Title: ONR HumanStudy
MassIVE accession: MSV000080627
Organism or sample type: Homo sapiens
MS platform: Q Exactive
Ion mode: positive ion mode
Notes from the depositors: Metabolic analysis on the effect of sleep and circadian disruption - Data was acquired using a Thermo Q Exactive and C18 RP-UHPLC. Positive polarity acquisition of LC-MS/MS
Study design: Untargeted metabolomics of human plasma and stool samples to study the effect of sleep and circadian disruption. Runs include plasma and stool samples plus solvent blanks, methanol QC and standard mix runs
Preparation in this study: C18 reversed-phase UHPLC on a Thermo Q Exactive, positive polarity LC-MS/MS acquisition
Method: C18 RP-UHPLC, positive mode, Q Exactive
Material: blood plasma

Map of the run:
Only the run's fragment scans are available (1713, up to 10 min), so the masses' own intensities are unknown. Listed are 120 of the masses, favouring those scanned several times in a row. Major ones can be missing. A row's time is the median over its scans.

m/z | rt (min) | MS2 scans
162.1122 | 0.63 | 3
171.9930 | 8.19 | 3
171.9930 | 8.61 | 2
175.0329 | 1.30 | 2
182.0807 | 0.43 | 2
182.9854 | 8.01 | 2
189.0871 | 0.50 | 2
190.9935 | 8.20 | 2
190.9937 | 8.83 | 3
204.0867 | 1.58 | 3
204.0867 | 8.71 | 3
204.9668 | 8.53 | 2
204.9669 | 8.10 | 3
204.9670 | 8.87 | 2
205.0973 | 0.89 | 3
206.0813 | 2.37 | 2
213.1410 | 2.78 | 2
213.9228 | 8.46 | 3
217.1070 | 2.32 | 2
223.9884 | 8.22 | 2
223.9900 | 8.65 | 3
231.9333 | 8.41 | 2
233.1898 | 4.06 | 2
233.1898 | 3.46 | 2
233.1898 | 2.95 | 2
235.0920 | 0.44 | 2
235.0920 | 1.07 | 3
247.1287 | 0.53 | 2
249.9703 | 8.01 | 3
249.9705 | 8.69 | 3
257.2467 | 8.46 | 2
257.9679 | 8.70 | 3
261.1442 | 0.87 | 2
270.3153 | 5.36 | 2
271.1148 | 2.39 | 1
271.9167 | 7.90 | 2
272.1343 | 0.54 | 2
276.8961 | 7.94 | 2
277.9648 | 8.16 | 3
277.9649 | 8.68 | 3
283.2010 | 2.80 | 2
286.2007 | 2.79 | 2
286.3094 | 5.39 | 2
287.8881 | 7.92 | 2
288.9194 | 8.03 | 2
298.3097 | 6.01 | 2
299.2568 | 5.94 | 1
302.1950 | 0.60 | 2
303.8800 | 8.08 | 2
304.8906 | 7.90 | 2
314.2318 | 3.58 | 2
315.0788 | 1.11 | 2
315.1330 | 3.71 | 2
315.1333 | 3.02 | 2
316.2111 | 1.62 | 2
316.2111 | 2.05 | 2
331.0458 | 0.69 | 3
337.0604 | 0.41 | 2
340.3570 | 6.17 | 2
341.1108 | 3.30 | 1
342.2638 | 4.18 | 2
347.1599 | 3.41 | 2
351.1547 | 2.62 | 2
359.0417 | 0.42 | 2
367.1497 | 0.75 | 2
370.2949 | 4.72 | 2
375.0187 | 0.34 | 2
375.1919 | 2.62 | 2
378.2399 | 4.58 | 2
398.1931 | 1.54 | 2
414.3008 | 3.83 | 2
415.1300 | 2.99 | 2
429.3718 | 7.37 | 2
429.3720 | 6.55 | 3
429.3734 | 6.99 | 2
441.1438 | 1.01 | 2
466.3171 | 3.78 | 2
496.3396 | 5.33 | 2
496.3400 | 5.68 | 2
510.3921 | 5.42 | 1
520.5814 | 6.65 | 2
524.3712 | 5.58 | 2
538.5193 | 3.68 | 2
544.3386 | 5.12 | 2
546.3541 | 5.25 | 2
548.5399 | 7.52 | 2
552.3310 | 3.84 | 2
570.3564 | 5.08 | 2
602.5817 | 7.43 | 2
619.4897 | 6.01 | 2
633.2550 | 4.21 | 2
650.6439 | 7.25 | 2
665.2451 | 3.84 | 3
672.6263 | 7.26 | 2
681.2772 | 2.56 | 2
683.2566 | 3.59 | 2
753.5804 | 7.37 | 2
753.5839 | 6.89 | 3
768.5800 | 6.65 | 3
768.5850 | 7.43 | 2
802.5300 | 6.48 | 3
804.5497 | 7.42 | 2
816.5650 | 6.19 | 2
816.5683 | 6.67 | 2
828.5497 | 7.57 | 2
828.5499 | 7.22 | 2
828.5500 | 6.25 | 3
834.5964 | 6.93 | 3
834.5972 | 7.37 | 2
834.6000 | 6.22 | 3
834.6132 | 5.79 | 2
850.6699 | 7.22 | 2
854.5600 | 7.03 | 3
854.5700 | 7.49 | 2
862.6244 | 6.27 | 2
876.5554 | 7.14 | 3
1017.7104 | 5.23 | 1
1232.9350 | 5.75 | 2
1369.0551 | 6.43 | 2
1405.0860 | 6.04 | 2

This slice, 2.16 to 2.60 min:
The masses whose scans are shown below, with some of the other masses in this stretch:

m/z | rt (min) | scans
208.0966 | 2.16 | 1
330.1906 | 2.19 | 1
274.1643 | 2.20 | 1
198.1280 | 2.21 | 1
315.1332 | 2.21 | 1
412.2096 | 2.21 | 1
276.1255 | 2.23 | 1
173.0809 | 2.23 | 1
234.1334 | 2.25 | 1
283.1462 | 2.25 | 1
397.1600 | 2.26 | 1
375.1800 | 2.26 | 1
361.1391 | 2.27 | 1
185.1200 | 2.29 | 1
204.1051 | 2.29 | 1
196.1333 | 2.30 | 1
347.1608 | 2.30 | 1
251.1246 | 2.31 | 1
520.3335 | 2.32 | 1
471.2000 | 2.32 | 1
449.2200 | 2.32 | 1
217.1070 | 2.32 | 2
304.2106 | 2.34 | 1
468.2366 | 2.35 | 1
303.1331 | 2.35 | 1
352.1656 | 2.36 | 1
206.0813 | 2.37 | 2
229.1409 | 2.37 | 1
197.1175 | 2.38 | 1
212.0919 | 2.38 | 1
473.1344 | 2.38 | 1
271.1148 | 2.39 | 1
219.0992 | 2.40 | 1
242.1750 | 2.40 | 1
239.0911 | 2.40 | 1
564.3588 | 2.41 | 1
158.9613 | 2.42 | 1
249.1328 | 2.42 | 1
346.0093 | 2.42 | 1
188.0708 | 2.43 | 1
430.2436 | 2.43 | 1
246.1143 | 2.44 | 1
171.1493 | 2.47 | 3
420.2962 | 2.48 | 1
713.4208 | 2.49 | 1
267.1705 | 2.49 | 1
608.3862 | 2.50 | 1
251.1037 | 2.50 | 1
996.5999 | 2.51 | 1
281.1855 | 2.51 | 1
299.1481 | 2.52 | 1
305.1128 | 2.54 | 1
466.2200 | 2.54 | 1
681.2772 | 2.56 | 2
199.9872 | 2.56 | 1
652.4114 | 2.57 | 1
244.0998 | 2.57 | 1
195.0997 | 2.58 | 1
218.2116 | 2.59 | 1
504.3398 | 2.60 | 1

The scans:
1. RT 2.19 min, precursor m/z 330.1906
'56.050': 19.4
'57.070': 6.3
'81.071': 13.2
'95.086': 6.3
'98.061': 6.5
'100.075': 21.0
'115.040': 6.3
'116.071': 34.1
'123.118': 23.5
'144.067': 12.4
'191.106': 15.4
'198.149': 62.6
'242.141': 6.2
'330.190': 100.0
Ion formula C16H28NO6+; adduct and structure open.
Assigned peaks: 330.190 = C16H28NO6+ (precursor) | 198.149 = C11H20NO2+ | 116.071 = C5H10NO2+ | 115.040 = C5H7O3+ | 100.075 = C5H10NO+ | 98.061 = C5H8NO+ | 95.086 = C7H11+ | 81.071 = C6H9+ | 57.070 = C4H9+ | 56.050 = C3H6N+

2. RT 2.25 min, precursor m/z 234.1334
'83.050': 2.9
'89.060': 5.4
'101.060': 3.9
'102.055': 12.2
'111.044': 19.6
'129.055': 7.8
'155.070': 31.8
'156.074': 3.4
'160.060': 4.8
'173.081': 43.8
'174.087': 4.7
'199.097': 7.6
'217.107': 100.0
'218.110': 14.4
Ion formula C10H20NO5+; adduct and structure open.
Assigned peaks: 217.107 = C10H17O5+ (NH3 lost) | 199.097 = C10H15O4+ (H2O + NH3 lost) | 173.081 = C8H13O4+ (C2H7NO lost) | 160.060 = C6H10NO4+ (C4H10O lost) | 155.070 = C8H11O3+ | 129.055 = C6H9O3+ | 111.044 = C6H7O2+ | 89.060 = C4H9O2+

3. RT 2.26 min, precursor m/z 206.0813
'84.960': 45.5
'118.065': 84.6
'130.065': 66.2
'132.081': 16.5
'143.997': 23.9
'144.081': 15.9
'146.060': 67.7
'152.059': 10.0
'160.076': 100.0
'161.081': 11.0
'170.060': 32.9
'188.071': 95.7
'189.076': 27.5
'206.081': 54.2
C11H11NO3, [M+H]+: Indolelactic acid or an isomer (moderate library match). O=C(O)C(O)Cc1c[nH]c2ccccc12.
Assigned peaks: 206.081 = C11H12NO3+ (precursor) | 188.071 = C11H10NO2+ (H2O lost) | 170.060 = C11H8NO+ (2 H2O lost) | 160.076 = C10H10NO+ (CH2O2 lost) | 146.060 = C9H8NO+ (C2H4O2 lost) | 144.081 = C10H10N+ (CH2O3 lost) | 132.081 = C9H10N+ (C2H2O3 lost) | 130.065 = C9H8N+ (C2H4O3 lost) | 118.065 = C8H8N+ (C3H4O3 lost)

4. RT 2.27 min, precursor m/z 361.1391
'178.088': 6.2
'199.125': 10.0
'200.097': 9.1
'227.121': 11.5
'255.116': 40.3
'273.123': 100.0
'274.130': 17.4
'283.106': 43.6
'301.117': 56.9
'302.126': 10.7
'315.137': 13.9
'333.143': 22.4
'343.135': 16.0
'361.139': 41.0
Ion C18H21N2O6+, likely [M+H]+ of C18H20N2O6; structure open.
Structure candidates for C18H20N2O6 [M+H]+, most likely first: CC1=C(CCC(=O)O)C(=Cc2[nH]c(C=O)c(C)c2CCC(=O)O)NC1=O (in silico), p=0.09 | Cc1c(-c2[nH]c(C=O)c(CCC(=O)O)c2C)[nH]c(C=O)c1CCC(=O)O (in silico), p=0.03 | Cc1c(C=O)[nH]c(-c2[nH]c(C=O)c(C)c2CCC(=O)O)c1CCC(=O)O (in silico), p=0.03 | not listed, p=0.85
Assigned peaks: 361.139 = C18H21N2O6+ (precursor) | 333.143 = C17H21N2O5+ (CO lost) | 302.126 = C16H18N2O4+• | 301.117 = C16H17N2O4+ (C2H4O2 lost) | 283.106 = C16H15N2O3+ (C2H6O3 lost) | 273.123 = C15H17N2O3+ (C3H4O3 lost)

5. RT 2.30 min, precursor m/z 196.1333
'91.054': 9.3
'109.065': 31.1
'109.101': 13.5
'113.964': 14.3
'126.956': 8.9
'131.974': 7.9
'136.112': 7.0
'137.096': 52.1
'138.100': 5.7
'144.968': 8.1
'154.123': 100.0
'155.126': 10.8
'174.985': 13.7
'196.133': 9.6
Ion formula C11H18NO2+; adduct and structure open.
Assigned peaks: 196.133 = C11H18NO2+ (precursor) | 154.123 = C9H16NO+ (C2H2O lost) | 137.096 = C9H13O+ (C2H5NO lost) | 136.112 = C9H14N+ (C2H4O2 lost) | 109.101 = C8H13+ (C3H5NO2 lost) | 109.065 = C7H9O+ (C4H9NO lost) | 91.054 = C7H7+

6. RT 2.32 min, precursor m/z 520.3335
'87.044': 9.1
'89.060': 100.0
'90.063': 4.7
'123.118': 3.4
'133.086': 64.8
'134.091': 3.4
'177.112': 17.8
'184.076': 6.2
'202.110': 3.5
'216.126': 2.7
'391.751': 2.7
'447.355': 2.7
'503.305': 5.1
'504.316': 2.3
Neutral formula C22H46O12 ([M+NH4]+); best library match undecaethylene glycol, SMILES C(COCCOCCOCCOCCOCCOCCOCCOCCOCCO)OCCO. A positional isomer or stereoisomer could give the same spectrum.
Assigned peaks: 503.305 = C22H47O12+ (NH3 lost) | 177.112 = C8H17O4+ | 133.086 = C6H13O3+ | 89.060 = C4H9O2+ | 87.044 = C4H7O2+

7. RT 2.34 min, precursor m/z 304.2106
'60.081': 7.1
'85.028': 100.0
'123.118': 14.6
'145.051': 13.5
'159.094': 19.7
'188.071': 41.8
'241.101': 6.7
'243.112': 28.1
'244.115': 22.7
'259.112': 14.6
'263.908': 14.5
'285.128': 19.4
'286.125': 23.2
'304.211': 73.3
Fragments are those of a acylcarnitine. Mass fits CAR 8:0;O, C15H29NO5, as [M+H]+. The places of the oxygens and of any double bond are not determined.
Assigned peaks: 304.211 = C15H30NO5+ (precursor) | 85.028 = C4H5O2+ | 60.081 = C3H10N+

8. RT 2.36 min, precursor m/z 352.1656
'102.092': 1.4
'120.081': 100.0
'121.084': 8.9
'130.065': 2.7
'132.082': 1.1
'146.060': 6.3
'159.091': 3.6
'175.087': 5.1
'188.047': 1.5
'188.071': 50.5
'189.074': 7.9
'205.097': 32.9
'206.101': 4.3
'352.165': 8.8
C20H21N3O3, seen as [M+H]+. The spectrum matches H-phe-trp-oh, NC(Cc1ccccc1)C(=O)NC(Cc1c[nH]c2ccccc12)C(=O)O (MSI level 2).
Assigned peaks: 352.165 = C20H22N3O3+ (precursor) | 205.097 = C11H13N2O2+ | 188.071 = C11H10NO2+ | 175.087 = C10H11N2O+ | 159.091 = C10H11N2+ tryptophan immonium | 146.060 = C9H8NO+ | 130.065 = C9H8N+ indolylmethyl (quinolinium) | 120.081 = C8H10N+ phenylalanine immonium

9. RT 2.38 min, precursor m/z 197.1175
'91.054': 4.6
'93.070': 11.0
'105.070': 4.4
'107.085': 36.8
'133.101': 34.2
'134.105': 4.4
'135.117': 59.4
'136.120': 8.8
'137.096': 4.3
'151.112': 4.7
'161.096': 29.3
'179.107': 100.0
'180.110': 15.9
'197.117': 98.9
Level 2: Loliolide | C11H16O3 | [M+H]+ | CC1(C)CC(O)CC2(C)OC(=O)C=C12.
Assigned peaks: 197.117 = C11H17O3+ (precursor) | 179.107 = C11H15O2+ (H2O lost) | 161.096 = C11H13O+ (2 H2O lost) | 151.112 = C10H15O+ (CH2O2 lost) | 137.096 = C9H13O+ (C2H4O2 lost) | 135.117 = C10H15+ (CH2O3 lost) | 133.101 = C10H13+ (CH2O2 + H2O lost) | 107.085 = C8H11+ (C3H6O3 lost) | 105.070 = C8H9+ (C3H8O3 lost) | 93.070 = C7H9+ | 91.054 = C7H7+

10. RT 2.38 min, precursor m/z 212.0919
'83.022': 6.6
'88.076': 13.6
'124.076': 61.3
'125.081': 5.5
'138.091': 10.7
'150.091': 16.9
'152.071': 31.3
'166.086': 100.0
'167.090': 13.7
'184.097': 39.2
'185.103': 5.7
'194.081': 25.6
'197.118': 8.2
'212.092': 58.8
Ion formula C10H14NO4+; adduct and structure open.
Assigned peaks: 212.092 = C10H14NO4+ (precursor) | 194.081 = C10H12NO3+ (H2O lost) | 184.097 = C9H14NO3+ (CO lost) | 166.086 = C9H12NO2+ (CH2O2 lost) | 152.071 = C8H10NO2+ (C2H4O2 lost) | 150.091 = C9H12NO+ (CH2O3 lost) | 138.091 = C8H12NO+ (C2H2O3 lost) | 124.076 = C7H10NO+ (C3H4O3 lost) | 88.076 = C4H10NO+

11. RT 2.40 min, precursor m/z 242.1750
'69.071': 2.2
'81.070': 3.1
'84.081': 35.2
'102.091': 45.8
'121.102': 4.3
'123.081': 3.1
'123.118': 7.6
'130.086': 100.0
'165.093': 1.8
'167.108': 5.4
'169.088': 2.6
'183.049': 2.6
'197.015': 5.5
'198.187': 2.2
Ion formula C13H24NO3+; adduct and structure open.
Structure candidates for C13H23NO3 [M+H]+, most likely first: 1-(heptanoylamino)cyclopentane-1-carboxylic acid, CCCCCCC(=O)NC1(C(=O)O)CCCC1, p=0.10 | not listed, p=0.90
Assigned peaks: 130.086 = C6H12NO2+ | 121.102 = C9H13+ | 102.091 = C5H12NO+ | 84.081 = C5H10N+

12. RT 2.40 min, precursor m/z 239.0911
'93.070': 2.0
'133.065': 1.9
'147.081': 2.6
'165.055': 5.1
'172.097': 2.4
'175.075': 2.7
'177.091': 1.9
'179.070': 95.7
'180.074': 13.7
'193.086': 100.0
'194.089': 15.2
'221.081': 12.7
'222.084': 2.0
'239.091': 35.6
Ion C12H15O5+, likely [M+H]+ of C12H14O5; structure open.
Structure candidates for C12H14O5 [M+H]+, most likely first: 3-carboxy-4-methyl-5-propylene-2-furanpropanoic acid, CC=Cc1oc(CCC(=O)O)c(C(=O)O)c1C, p=0.40 | 3,4-dimethyl-5-carboxyethyl-2-furanacrylic acid, Cc1c(C=CC(=O)O)oc(CCC(=O)O)c1C, p=0.05 | not listed, p=0.55
Assigned peaks: 239.091 = C12H15O5+ (precursor) | 221.081 = C12H13O4+ (H2O lost) | 193.086 = C11H13O3+ (CH2O2 lost) | 179.070 = C10H11O3+ (C2H4O2 lost) | 165.055 = C9H9O3+ (C3H6O2 lost)

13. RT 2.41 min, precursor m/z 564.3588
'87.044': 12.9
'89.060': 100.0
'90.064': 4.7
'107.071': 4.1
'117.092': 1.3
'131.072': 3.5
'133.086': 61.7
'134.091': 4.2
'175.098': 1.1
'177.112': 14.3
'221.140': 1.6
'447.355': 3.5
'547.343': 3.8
dodecaethylene glycol, C24H50O13, [M+NH4]+, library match (level 2). SMILES OCCOCCOCCOCCOCCOCCOCCOCCOCCOCCOCCOCCO.
Assigned peaks: 177.112 = C8H17O4+ | 133.086 = C6H13O3+ | 117.092 = C6H13O2+ | 89.060 = C4H9O2+ | 87.044 = C4H7O2+

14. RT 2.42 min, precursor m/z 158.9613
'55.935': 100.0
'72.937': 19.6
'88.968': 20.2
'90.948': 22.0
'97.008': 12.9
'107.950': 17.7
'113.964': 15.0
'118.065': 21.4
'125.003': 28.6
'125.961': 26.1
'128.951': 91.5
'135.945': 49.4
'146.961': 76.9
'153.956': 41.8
Likely salt cluster ion.

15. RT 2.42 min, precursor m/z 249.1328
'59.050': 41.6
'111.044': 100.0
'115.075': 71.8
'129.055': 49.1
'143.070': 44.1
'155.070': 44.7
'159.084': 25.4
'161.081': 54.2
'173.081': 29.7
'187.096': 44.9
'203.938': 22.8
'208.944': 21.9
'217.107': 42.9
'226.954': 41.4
Ion C11H21O6+, likely [M+H]+ of C11H20O6; structure open.
Structure candidates for C11H20O6 [M+H]+, most likely first: 6-O-[2-(2-hydroxyethoxy)ethyl] 1-O-methyl hexanedioate, COC(=O)CCCCC(=O)OCCOCCO (in silico), p=0.07 | O=C(O)CCCCCC(=O)OCCOCCO (in silico), p=0.04 | COCCOC(=O)CCCCC(=O)OCCO (in silico), p=0.03 | not listed, p=0.86
Assigned peaks: 217.107 = C10H17O5+ (CH4O lost) | 187.096 = C9H15O4+ (C2H6O2 lost) | 173.081 = C8H13O4+ (C3H8O2 lost) | 161.081 = C7H13O4+ (C4H8O2 lost) | 155.070 = C8H11O3+ | 143.070 = C7H11O3+ | 129.055 = C6H9O3+ | 115.075 = C6H11O2+ | 111.044 = C6H7O2+ | 59.050 = C3H7O+

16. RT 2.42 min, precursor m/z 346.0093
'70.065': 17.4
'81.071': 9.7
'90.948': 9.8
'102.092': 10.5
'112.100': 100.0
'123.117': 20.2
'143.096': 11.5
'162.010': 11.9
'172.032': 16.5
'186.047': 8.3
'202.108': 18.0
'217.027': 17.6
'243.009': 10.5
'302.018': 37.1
Probably not a sample metabolite as such: iron adduct ion, FeC10H14N2O8+. A better scan would help confirm this.

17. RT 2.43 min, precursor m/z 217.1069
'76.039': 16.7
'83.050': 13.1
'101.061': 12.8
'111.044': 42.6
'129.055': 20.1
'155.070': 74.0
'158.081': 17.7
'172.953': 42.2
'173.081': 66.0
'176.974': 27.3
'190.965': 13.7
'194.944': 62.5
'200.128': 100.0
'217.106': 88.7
Ion formula C10H17O5+; adduct and structure open. A better scan would help confirm this.

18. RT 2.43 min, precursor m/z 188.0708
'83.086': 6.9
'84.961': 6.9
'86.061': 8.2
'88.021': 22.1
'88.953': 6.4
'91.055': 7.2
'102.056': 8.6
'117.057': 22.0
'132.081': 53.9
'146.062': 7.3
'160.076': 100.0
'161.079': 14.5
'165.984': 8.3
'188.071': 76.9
Comes out with scan 3, and the two masses fit one molecule, C11H11NO3, as [M+H]+ there and [M+H-H2O]+ here. The ion is then C11H10NO2+.
Assigned peaks: 188.071 = C11H10NO2+ (precursor) | 160.076 = C10H10NO+ (CO lost) | 132.081 = C9H10N+ (C2O2 lost) | 117.057 = C8H7N+• | 91.055 = C7H7+ (C4H3NO2 lost)

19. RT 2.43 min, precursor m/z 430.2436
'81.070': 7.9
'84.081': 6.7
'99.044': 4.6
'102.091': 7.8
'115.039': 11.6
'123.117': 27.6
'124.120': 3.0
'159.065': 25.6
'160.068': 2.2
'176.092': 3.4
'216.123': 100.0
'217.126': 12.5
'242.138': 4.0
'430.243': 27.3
[M+H]+ of C21H35NO8, probably COC(=O)CCC(=O)OCCN1C(C)(C)CC(OC(=O)CCC(=O)OC)CC1(C)C.
Structure candidates for C21H35NO8 [M+H]+, most likely first: COC(=O)CCC(=O)OCCN1C(C)(C)CC(OC(=O)CCC(=O)OC)CC1(C)C, p=0.78 | not listed, p=0.22
Assigned peaks: 430.243 = C21H36NO8+ (precursor) | 216.123 = C10H18NO4+ | 159.065 = C7H11O4+ | 123.117 = C9H15+ | 115.039 = C5H7O3+ | 102.091 = C5H12NO+ | 99.044 = C5H7O2+ | 84.081 = C5H10N+ tetrahydropyridinium (piperidine type) | 81.070 = C6H9+

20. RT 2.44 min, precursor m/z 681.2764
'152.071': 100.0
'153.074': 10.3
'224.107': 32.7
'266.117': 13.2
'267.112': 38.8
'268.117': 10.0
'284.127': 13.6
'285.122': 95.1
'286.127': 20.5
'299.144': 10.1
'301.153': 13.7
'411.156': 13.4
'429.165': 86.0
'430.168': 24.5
Formula: undetermined. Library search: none.

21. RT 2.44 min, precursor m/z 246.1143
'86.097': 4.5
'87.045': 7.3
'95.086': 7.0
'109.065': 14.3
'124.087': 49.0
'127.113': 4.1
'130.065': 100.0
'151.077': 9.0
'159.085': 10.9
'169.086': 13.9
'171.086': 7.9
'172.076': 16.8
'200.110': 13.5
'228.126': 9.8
Small ions: 130.065 C9H8N+, 109.065 C7H9O+, 95.086 C7H11+, 87.045 C4H7O2+. Possible markers: 130.065 (indole methylene). Formula: undetermined. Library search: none.

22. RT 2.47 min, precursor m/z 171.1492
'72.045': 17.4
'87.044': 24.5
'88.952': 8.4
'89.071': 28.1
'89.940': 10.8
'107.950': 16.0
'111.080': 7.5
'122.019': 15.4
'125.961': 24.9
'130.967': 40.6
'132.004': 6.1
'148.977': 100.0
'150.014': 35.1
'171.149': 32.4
Best ion formula, uncertain: C9H19N2O+. A better scan would help confirm this. Much of the strong signal is not assigned to this ion.

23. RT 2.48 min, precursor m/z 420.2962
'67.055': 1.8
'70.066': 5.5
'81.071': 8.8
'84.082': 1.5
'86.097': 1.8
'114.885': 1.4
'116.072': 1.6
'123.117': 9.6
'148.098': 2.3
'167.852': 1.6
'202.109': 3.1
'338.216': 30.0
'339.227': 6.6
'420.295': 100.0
Candidate ion formulas, none certain: C21H42NO7+ 0.64; C22H46NO2S2+ 0.32. If C21H42NO7+: fragments: 338.216 C15H32NO7+, 123.117 C9H15+, 81.071 C6H9+, 67.055 C5H7+. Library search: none.

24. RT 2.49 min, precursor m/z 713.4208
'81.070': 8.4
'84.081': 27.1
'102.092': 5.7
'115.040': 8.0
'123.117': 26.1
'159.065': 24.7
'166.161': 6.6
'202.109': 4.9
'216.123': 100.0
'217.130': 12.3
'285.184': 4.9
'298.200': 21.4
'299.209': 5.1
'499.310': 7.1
Best ion formula, uncertain: C36H61N2O12+.
Assigned peaks: 499.310 = C23H47O11+ | 298.200 = C16H28NO4+ | 285.184 = C19H25O2+ | 216.123 = C10H18NO4+ | 159.065 = C7H11O4+ | 123.117 = C9H15+ | 84.081 = C5H10N+ | 81.070 = C6H9+

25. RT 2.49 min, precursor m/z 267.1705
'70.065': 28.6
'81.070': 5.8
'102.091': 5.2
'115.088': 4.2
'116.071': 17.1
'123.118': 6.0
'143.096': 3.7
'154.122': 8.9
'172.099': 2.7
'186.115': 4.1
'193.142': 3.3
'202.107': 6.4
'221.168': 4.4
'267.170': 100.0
Formula only (level 4): C14H22N2O3, [M+H]+.
Assigned peaks: 267.170 = C14H23N2O3+ (precursor) | 186.115 = C12H14N2+• | 154.122 = C9H16NO+ | 116.071 = C5H10NO2+ | 102.091 = C5H12NO+ | 81.070 = C6H9+ | 70.065 = C4H8N+

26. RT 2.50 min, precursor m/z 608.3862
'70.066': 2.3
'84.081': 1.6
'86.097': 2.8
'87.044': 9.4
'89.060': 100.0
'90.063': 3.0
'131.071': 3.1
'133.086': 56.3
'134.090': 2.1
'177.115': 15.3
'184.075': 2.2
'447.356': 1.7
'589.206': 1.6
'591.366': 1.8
Level 3: C26H54O14 | [M+NH4]+ | HO-PEG13-OH or isomer | OCCOCCOCCOCCOCCOCCOCCOCCOCCOCCOCCOCCOCCO.
Assigned peaks: 177.115 = C11H15NO+• | 133.086 = C6H13O3+ | 89.060 = C4H9O2+ | 87.044 = C4H7O2+

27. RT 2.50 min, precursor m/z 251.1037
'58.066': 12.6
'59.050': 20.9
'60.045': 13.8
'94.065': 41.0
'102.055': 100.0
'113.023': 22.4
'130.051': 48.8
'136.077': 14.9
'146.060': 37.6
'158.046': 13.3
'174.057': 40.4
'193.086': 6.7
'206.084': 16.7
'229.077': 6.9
[M+H]+ of C12H14N2O4; a weak lead is methyl 4-(2-aminophenyl)-2-formamido-4-oxobutanoate, COC(=O)C(CC(=O)c1ccccc1N)NC=O or something close to it.
Structure candidates for C12H14N2O4 [M+H]+, most likely first: methyl 4-(2-aminophenyl)-2-formamido-4-oxobutanoate, COC(=O)C(CC(=O)c1ccccc1N)NC=O, p=0.34 | not listed, p=0.66
Assigned peaks: 193.086 = C11H13O3+ (CH2N2O lost) | 146.060 = C9H8NO+ | 113.023 = C5H5O3+ | 102.055 = C4H8NO2+ | 94.065 = C6H8N+ | 60.045 = C2H6NO+ | 59.050 = C3H7O+ | 58.066 = C3H8N+

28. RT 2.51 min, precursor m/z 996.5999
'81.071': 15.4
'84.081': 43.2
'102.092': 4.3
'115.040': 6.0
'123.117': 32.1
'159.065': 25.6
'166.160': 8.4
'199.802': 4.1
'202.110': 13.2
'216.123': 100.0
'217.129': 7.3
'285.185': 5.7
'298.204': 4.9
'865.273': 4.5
Small ions: 166.160 C11H20N+, 123.117 C9H15+, 115.040 C5H7O3+, 84.081 C5H10N+, 81.071 C6H9+. Possible markers: 84.081 (lysine or pipecolate immonium). Formula: undetermined. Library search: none.

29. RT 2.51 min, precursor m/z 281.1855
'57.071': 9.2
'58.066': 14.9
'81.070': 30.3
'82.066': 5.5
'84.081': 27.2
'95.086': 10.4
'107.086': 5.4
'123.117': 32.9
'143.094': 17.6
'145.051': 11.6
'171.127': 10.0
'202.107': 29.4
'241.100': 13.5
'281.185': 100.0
Ion C15H25N2O3+, likely [M+H]+ of C15H24N2O3; structure open. A better scan would help confirm this.
Assigned peaks: 281.185 = C15H25N2O3+ (precursor) | 145.051 = C9H7NO+• | 123.117 = C9H15+ | 107.086 = C8H11+ | 95.086 = C7H11+ | 84.081 = C5H10N+ | 82.066 = C5H8N+ | 81.070 = C6H9+ | 58.066 = C3H8N+ | 57.071 = C4H9+

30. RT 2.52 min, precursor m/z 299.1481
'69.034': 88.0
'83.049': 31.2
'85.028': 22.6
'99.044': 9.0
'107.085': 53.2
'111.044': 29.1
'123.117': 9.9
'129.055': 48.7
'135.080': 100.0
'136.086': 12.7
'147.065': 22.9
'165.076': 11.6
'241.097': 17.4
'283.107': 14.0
Ion C15H23O6+, likely [M+H]+ of C15H22O6; structure open.
Structure candidates for C15H22O6 [M+H]+, most likely first: Cc1ccc(C2OCC(O)C(C(O)C(O)CO)O2)cc1C, p=0.14 | Cc1ccc(C2OC(CO)C(O)C(C(O)CO)O2)cc1C, p=0.11 | Cc1ccc(C2OCC(O)C(C(O)C(O)CO)O2)c(C)c1, p=0.05 | not listed, p=0.70
Assigned peaks: 165.076 = C6H13O5+ | 147.065 = C6H11O4+ | 135.080 = C9H11O+ | 129.055 = C6H9O3+ | 123.117 = C9H15+ | 111.044 = C6H7O2+ | 107.085 = C8H11+ | 99.044 = C5H7O2+ | 85.028 = C4H5O2+ | 83.049 = C5H7O+ | 69.034 = C4H5O+

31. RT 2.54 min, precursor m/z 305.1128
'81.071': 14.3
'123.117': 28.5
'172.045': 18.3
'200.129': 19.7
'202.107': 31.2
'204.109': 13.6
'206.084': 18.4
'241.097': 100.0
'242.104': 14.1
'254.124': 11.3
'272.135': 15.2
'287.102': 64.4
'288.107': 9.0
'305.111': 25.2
Ion C15H17N2O5+, likely [M+H]+ of C15H16N2O5; structure open. A better scan would help confirm this.
Assigned peaks: 305.111 = C15H17N2O5+ (precursor) | 287.102 = C15H15N2O4+ (H2O lost) | 242.104 = C14H14N2O2+• | 241.097 = C14H13N2O2+ (CH2O2 + H2O lost) | 206.084 = C14H10N2+• | 81.071 = C6H9+

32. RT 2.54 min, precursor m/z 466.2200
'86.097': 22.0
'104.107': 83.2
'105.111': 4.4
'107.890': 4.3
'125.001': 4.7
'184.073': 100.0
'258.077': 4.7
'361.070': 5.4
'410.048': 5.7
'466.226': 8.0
Best ion formula, uncertain: C20H37NO9P+.
Assigned peaks: 184.073 = C5H15NO4P+ | 104.107 = C5H14NO+ | 86.097 = C5H12N+

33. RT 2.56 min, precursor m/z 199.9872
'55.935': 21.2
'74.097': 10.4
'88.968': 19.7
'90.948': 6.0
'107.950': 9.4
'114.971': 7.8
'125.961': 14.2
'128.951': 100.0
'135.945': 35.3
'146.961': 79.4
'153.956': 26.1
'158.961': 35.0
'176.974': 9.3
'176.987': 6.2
Likely inorganic or metal-containing ion.

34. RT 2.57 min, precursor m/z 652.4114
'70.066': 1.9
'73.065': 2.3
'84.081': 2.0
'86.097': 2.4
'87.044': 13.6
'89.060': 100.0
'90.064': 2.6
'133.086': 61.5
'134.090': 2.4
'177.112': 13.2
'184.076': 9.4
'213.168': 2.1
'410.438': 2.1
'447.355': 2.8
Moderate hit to HO-PEG14-OH, OCCOCCOCCOCCOCCOCCOCCOCCOCCOCCOCCOCCOCCOCCO; C28H58O15 as [M+NH4]+. The formula is firmer than the structure.
Assigned peaks: 177.112 = C8H17O4+ | 133.086 = C6H13O3+ | 89.060 = C4H9O2+ | 87.044 = C4H7O2+ | 73.065 = C4H9O+

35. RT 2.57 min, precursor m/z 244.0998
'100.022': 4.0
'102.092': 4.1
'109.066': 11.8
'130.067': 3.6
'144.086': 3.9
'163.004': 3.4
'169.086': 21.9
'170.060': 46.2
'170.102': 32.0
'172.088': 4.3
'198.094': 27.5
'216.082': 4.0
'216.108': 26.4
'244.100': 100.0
Precursor loses CH2O2 to 198.094. Small ions: 102.092 C5H12NO+. Formula: undetermined. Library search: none.

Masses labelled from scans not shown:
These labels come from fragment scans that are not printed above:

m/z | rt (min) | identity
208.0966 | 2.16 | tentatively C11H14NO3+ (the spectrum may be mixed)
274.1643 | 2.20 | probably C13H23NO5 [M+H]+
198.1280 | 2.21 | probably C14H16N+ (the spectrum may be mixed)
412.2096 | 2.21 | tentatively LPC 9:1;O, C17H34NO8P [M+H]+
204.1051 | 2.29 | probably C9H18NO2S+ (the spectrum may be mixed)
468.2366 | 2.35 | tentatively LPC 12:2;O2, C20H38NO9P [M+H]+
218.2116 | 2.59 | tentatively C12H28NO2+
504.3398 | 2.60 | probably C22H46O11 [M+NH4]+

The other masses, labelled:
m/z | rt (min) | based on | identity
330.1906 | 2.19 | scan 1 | C16H28NO6+
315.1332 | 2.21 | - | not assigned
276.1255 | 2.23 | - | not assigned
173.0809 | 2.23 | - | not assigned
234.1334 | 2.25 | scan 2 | C10H20NO5+
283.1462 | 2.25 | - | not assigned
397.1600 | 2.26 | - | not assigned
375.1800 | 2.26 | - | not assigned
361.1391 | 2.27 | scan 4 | probably C18H20N2O6 [M+H]+
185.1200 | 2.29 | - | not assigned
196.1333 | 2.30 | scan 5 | C11H18NO2+
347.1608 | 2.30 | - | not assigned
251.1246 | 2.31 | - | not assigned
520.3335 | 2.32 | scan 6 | putatively undecaethylene glycol, C22H46O12 [M+NH4]+, usually a lab contaminant
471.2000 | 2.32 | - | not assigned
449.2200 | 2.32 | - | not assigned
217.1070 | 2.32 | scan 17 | probably C10H17O5+
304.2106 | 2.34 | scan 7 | CAR 8:0;O, C15H29NO5 [M+H]+
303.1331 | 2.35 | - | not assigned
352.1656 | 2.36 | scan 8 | putatively H-phe-trp-oh, C20H21N3O3 [M+H]+
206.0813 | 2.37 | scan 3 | tentatively Indolelactic acid or an isomer, C11H11NO3 [M+H]+
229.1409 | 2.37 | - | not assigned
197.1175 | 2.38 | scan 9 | putatively Loliolide, C11H16O3 [M+H]+
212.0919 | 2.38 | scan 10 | C10H14NO4+
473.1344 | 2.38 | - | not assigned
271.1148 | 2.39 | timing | probably [M+Na]+ of the molecule that gives 249.1328 (C11H20O6)
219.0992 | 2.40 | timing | probably [M+Na]+ of the molecule that gives 197.1175 (putatively Loliolide)
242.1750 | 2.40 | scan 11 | C13H24NO3+
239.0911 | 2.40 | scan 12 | probably C12H14O5 [M+H]+
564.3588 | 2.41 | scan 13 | putatively dodecaethylene glycol, C24H50O13 [M+NH4]+, usually a lab contaminant
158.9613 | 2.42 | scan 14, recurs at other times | probably a salt cluster ion (perhaps background, or a peak's tail)
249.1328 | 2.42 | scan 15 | probably C11H20O6 [M+H]+
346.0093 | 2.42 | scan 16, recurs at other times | probably an iron adduct ion (perhaps background, or a peak's tail)
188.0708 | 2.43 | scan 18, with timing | probably [M+H-H2O]+ of the molecule that gives 206.0813 (tentatively Indolelactic acid or an isomer)
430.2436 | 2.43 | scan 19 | likely COC(=O)CCC(=O)OCCN1C(C)(C)CC(OC(=O)CCC(=O)OC)CC1(C)C, C21H35NO8 [M+H]+, usually a lab contaminant
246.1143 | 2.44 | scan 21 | not assigned
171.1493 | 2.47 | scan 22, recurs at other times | tentatively C9H19N2O+ (the spectrum may be mixed) (perhaps background, or a peak's tail)
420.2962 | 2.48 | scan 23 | not assigned
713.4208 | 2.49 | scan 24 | tentatively C36H61N2O12+
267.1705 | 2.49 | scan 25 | probably C14H22N2O3 [M+H]+
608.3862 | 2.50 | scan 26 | tentatively HO-PEG13-OH or an isomer, C26H54O14 [M+NH4]+, usually a lab contaminant
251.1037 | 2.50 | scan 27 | tentatively methyl 4-(2-aminophenyl)-2-formamido-4-oxobutanoate or an isomer, C12H14N2O4 [M+H]+
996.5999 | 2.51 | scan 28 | not assigned
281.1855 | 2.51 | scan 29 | probably C15H24N2O3 [M+H]+
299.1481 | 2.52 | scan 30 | probably C15H22O6 [M+H]+
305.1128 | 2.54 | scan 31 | probably C15H16N2O5 [M+H]+
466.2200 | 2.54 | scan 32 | tentatively C20H37NO9P+
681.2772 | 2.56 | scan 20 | not assigned
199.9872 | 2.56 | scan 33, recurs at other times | probably an inorganic or metal-containing ion (perhaps background, or a peak's tail)
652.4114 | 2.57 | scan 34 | tentatively HO-PEG14-OH or an isomer, C28H58O15 [M+NH4]+, usually a lab contaminant
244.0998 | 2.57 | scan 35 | not assigned
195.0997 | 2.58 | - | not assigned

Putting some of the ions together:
- At 2.37 min, 2 masses probably come from one molecule, tentatively Indolelactic acid or an isomer (C11H11NO3): 206.0813 [M+H]+ and 188.0708 [M+H-H2O]+.
- At 2.38 min, 2 masses probably come from one molecule, putatively Loliolide (C11H16O3): 197.1175 [M+H]+ and 219.0992 [M+Na]+.
- At 2.42 min, 2 masses probably come from one molecule, C11H20O6: 249.1328 [M+H]+ and 271.1148 [M+Na]+.